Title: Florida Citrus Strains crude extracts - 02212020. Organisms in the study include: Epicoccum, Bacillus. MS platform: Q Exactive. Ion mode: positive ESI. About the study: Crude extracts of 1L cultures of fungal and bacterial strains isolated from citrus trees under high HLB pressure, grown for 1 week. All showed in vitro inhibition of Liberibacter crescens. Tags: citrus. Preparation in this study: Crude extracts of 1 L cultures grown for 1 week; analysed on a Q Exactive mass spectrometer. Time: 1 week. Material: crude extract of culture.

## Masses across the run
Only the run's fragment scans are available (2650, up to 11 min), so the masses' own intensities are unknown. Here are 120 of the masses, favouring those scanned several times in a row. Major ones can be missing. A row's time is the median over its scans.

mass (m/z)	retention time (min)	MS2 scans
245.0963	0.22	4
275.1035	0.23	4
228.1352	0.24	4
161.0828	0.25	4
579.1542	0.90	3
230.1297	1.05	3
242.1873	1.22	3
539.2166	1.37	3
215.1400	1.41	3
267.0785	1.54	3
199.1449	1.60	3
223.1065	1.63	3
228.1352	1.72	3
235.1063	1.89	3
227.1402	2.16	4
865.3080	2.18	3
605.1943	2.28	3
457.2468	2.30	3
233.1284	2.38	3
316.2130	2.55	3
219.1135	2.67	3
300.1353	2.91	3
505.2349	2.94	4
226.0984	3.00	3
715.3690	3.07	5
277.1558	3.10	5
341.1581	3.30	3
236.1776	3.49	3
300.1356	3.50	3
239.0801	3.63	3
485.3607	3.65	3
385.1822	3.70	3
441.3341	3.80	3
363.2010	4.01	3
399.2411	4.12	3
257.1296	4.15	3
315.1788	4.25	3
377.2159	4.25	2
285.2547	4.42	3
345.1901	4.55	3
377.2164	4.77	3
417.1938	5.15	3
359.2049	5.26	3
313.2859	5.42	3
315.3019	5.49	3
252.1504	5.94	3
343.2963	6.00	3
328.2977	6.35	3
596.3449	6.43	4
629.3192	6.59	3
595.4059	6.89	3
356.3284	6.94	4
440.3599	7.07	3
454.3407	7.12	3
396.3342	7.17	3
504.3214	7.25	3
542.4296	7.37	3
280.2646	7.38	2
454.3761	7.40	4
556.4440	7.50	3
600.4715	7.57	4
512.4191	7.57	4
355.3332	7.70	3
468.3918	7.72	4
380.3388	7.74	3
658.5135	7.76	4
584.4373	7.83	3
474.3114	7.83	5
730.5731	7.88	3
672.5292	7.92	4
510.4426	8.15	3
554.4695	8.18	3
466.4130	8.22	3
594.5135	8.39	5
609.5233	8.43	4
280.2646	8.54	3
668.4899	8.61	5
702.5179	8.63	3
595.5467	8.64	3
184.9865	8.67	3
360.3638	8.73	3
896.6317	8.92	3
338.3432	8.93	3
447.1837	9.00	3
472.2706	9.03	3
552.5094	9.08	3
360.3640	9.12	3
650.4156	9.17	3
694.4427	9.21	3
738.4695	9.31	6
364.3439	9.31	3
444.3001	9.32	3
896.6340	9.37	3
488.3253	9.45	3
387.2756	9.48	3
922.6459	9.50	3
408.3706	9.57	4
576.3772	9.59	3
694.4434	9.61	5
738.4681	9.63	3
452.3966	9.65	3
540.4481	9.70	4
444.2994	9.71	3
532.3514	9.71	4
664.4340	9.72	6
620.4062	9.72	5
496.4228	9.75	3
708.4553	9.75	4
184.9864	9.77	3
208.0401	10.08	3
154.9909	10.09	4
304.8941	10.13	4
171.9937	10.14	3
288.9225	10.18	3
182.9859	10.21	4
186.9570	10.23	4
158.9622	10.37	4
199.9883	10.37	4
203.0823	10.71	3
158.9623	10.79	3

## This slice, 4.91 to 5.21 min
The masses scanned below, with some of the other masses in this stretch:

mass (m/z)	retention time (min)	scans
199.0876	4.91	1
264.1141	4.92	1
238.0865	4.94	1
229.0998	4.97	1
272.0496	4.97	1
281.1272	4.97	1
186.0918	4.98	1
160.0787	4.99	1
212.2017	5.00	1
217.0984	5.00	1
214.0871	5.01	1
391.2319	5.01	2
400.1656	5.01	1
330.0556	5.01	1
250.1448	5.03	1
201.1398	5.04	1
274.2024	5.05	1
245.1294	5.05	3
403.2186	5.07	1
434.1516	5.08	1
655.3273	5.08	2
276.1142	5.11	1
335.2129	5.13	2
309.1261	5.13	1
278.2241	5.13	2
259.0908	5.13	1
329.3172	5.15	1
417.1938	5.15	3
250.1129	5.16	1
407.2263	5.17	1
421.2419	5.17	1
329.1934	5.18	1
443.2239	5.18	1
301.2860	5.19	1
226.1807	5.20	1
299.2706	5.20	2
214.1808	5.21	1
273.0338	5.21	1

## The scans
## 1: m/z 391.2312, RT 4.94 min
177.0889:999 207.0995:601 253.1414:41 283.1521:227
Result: [M+H]+, C15H30N6O6, COCN(COC)c1nc(N(COC)COC)nc(N(COC)COC)n1, Hexa(methoxymethyl)melamine [level 2]. Belongs to Organonitrogen compounds.
Peaks:
  253.1414 C9H21N2O6+

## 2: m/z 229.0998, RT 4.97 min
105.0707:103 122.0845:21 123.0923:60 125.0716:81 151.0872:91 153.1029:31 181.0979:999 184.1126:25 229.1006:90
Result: Small ions: 151.0872 C8H11N2O+, 125.0716 C6H9N2O+, 123.0923 C7H11N2+, 105.0707 C8H9+.

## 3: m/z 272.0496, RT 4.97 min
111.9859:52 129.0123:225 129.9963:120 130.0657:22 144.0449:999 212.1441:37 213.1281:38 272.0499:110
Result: C13H10N3O2S+; most likely C13H9N3O2S as [M+H]+. No structure assigned. Confidence 0.87.
Peaks:
  111.9859 C4H2NOS+
  129.0123 C4H5N2OS+
  129.9963 C4H4NO2S+
  144.0449 C9H6NO+
  272.0499 C13H10N3O2S+ precursor

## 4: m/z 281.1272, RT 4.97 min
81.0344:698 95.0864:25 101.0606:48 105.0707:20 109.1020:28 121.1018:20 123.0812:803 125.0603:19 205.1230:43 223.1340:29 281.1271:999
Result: C15H18N2NaO2+; most likely C15H18N2O2 as [M+Na]+. No structure assigned. Confidence 0.92. Likely class: Indoles and derivatives. Another ion of the same compound would help confirm this.
Peaks:
  81.0344 C5H5O+
  101.0606 C5H9O2+
  123.0812 C8H11O+
  205.1230 C13H17O2+
  281.1271 C15H18N2NaO2+ precursor

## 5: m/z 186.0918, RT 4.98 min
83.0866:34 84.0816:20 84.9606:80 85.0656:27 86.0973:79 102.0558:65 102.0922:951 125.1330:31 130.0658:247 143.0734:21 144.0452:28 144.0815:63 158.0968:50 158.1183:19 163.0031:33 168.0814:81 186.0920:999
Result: Composition C12H12NO+; not identified further.

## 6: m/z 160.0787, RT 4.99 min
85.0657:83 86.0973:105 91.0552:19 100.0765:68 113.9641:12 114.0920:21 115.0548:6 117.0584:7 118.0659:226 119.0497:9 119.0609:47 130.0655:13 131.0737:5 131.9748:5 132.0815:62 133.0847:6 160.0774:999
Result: Small ions: 114.0920 C6H12NO+, 100.0765 C5H10NO+, 86.0973 C5H12N+, 85.0657 C5H9O+. Often a marker: 86.0973 (leucine or isoleucine immonium); isomers are possible.

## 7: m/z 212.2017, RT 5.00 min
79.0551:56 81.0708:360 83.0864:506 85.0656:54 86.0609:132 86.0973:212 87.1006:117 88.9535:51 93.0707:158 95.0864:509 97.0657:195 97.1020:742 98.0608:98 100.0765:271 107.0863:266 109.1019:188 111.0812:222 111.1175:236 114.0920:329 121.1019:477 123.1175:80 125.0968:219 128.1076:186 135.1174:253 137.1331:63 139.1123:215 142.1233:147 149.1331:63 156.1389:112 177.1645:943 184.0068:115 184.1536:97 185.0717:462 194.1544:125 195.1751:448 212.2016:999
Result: A weak lead: FA 13:1 amide, C13H25NO, [M+H]+. Confidence 0.59.
Peaks:
  79.0551 C6H7+
  81.0708 C6H9+
  83.0864 C6H11+
  85.0656 C5H9O+
  86.0609 C4H8NO+
  86.0973 C5H12N+
  93.0707 C7H9+
  95.0864 C7H11+
  97.0657 C6H9O+
  97.1020 C7H13+
  98.0608 C5H8NO+
  100.0765 C5H10NO+
  107.0863 C8H11+
  109.1019 C8H13+
  111.0812 C7H11O+
  111.1175 C8H15+
  114.0920 C6H12NO+
  123.1175 C9H15+
  125.0968 C8H13O+
  128.1076 C7H14NO+
  135.1174 C10H15+
  137.1331 C10H17+
  139.1123 C9H15O+
  142.1233 C8H16NO+
  149.1331 C11H17+
  156.1389 C9H18NO+
  177.1645 C13H21+
  195.1751 C13H23O+
  212.2016 C13H26NO+ precursor

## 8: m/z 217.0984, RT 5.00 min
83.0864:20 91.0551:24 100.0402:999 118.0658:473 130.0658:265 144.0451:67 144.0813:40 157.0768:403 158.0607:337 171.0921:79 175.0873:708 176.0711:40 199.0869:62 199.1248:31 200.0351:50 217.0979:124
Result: Composition C12H13N2O2+; not identified further. Confidence 1.00.
Peaks:
  100.0402 C4H6NO2+
  118.0658 C8H8N+
  130.0658 C9H8N+
  144.0451 C9H6NO+
  157.0768 C10H9N2+
  158.0607 C10H8NO+
  171.0921 C11H11N2+
  175.0873 C10H11N2O+
  176.0711 C10H10NO2+
  199.0869 C12H11N2O+
  217.0979 C12H13N2O2+ precursor

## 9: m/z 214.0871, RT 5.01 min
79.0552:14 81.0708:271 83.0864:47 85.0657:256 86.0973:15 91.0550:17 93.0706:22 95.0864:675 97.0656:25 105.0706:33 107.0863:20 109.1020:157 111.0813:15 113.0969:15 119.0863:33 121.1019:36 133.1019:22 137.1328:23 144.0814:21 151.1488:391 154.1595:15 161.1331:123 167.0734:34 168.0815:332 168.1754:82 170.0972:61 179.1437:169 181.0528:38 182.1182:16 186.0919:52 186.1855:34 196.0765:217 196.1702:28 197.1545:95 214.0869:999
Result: C13H12NO2+; most likely C13H11NO2 as [M+H]+. No structure assigned.

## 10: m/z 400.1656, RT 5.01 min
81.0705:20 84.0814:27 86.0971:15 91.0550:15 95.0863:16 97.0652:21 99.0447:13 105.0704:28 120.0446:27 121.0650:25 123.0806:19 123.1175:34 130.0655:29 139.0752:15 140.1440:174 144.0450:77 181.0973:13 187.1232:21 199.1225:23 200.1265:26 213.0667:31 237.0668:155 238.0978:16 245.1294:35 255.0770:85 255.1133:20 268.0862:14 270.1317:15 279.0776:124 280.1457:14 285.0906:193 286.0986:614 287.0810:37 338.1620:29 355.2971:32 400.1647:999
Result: Small ions: 140.1440 C9H18N+, 123.1175 C9H15+.

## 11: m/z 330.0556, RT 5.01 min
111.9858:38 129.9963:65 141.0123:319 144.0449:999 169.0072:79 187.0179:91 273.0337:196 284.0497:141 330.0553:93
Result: [M+H]+ of C15H11N3O4S, probably Indolokine A3, O=C(O)CNC(=O)c1csc(C(=O)c2c[nH]c3ccccc23)n1. Confidence 0.79. Likely class: Carboxylic acids and derivatives.
Possible structures for C15H11N3O4S [M+H]+ (probability):
  Indolokine A3, O=C(O)CNC(=O)c1csc(C(=O)c2c[nH]c3ccccc23)n1 (0.79)
  none of these (0.21)
Peaks:
  129.9963 C4H4NO2S+
  141.0123 C5H5N2OS+
  144.0449 C9H6NO+ from *C(=O)c1c[nH]c2ccccc12
  169.0072 C6H5N2O2S+
  187.0179 C6H7N2O3S+ from *c1nc(C(=O)NCC(=O)O)cs1
  273.0337 C13H9N2O3S+
  284.0497 C14H10N3O2S+
  330.0553 C15H12N3O4S+ precursor

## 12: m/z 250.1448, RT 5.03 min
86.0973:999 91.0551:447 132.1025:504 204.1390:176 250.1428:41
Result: Composition C14H20NO3+; not identified further. Confidence 1.00. Likely class: Carboxylic acids and derivatives.
Peaks:
  86.0973 C5H12N+
  91.0551 C7H7+
  132.1025 C6H14NO2+
  204.1390 C13H18NO+
  250.1428 C14H20NO3+ precursor

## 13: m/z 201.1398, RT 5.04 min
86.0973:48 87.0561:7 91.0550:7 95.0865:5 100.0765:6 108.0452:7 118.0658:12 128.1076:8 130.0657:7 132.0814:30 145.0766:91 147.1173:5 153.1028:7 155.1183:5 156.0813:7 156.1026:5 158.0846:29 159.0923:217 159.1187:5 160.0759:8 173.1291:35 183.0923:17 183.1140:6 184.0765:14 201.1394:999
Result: Composition C13H17N2+; not identified further. Confidence 0.93.
Peaks:
  86.0973 C5H12N+
  118.0658 C8H8N+
  132.0814 C9H10N+
  145.0766 C9H9N2+
  158.0846 C10H10N2+•
  159.0923 C10H11N2+
  201.1394 C13H17N2+ precursor

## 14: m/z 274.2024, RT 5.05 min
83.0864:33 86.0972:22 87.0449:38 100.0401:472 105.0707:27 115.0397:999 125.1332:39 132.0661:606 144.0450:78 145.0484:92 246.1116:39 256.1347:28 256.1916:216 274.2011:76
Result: Composition C14H28NO4+; not identified further. Confidence 0.99.
Peaks:
  100.0401 C4H6NO2+
  115.0397 C5H7O3+
  132.0661 C5H10NO3+
  256.1916 C14H26NO3+
  274.2011 C14H28NO4+ precursor

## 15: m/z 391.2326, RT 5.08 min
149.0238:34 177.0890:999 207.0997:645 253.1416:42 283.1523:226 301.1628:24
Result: C15H30N6O6, seen as [M+H]+. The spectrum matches Hexa(methoxymethyl)melamine, COCN(COC)c1nc(N(COC)COC)nc(N(COC)COC)n1 (MSI level 2). Class: Organic nitrogen compounds / Organonitrogen compounds.
Peaks:
  177.0890 C7H9N6+
  253.1416 C9H21N2O6+
  301.1628 C11H21N6O4+

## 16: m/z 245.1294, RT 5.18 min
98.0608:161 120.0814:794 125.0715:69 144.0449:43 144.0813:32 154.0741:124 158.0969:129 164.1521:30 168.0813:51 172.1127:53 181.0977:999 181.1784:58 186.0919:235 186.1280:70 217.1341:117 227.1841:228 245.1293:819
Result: Composition C14H17N2O2+; not identified further. Confidence 1.00.
Peaks:
  98.0608 C5H8NO+
  120.0814 C8H10N+
  125.0715 C6H9N2O+
  144.0449 C9H6NO+
  154.0741 C7H10N2O2+•
  158.0969 C11H12N+
  168.0813 C12H10N+
  172.1127 C12H14N+
  181.0977 C9H13N2O2+
  186.0919 C12H12NO+
  186.1280 C13H16N+
  217.1341 C13H17N2O+
  245.1293 C14H17N2O2+ precursor

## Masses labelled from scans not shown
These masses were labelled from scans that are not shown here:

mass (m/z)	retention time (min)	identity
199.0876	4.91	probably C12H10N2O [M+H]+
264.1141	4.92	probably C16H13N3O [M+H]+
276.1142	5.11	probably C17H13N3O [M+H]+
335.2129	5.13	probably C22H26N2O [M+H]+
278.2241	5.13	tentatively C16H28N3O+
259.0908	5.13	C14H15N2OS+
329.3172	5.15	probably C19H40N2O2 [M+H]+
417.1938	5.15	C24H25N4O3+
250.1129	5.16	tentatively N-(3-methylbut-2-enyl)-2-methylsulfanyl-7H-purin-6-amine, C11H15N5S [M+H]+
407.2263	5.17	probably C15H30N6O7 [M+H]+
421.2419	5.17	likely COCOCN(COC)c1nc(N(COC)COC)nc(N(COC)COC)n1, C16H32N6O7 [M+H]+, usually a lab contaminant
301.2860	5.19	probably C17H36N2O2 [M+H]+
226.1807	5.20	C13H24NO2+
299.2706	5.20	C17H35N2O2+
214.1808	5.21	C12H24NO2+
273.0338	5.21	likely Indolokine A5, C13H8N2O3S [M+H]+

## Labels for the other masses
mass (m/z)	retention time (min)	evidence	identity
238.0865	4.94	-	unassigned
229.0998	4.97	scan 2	unassigned
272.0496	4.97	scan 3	probably C13H9N3O2S [M+H]+
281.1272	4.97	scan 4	probably C15H18N2O2 [M+Na]+
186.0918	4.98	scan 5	probably C12H12NO+
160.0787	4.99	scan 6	unassigned
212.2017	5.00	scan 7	tentatively FA 13:1 amide, C13H25NO [M+H]+, usually a lab contaminant
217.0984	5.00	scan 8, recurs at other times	C12H13N2O2+ (perhaps background, or a peak's tail)
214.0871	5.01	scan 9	probably C13H11NO2 [M+H]+
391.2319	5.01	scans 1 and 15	putatively Hexa(methoxymethyl)melamine, C15H30N6O6 [M+H]+, usually a lab contaminant
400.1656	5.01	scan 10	unassigned
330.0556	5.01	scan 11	likely Indolokine A3, C15H11N3O4S [M+H]+
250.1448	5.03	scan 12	C14H20NO3+
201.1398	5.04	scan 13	C13H17N2+
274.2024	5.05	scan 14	C14H28NO4+
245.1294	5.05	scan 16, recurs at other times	C14H17N2O2+ (perhaps background, or a peak's tail)
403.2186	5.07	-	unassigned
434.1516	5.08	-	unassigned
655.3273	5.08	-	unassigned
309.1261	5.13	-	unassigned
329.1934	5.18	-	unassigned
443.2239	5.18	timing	probably [M+Na]+ of the molecule that gives 421.2419 (likely COCOCN(COC)c1nc(N(COC)COC)nc(N(COC)COC)n1), usually a lab contaminant

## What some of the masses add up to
- At 5.17 min, 2 masses probably come from one molecule, likely COCOCN(COC)c1nc(N(COC)COC)nc(N(COC)COC)n1 (C16H32N6O7), usually a lab contaminant: 421.2419 [M+H]+ and 443.2239 [M+Na]+.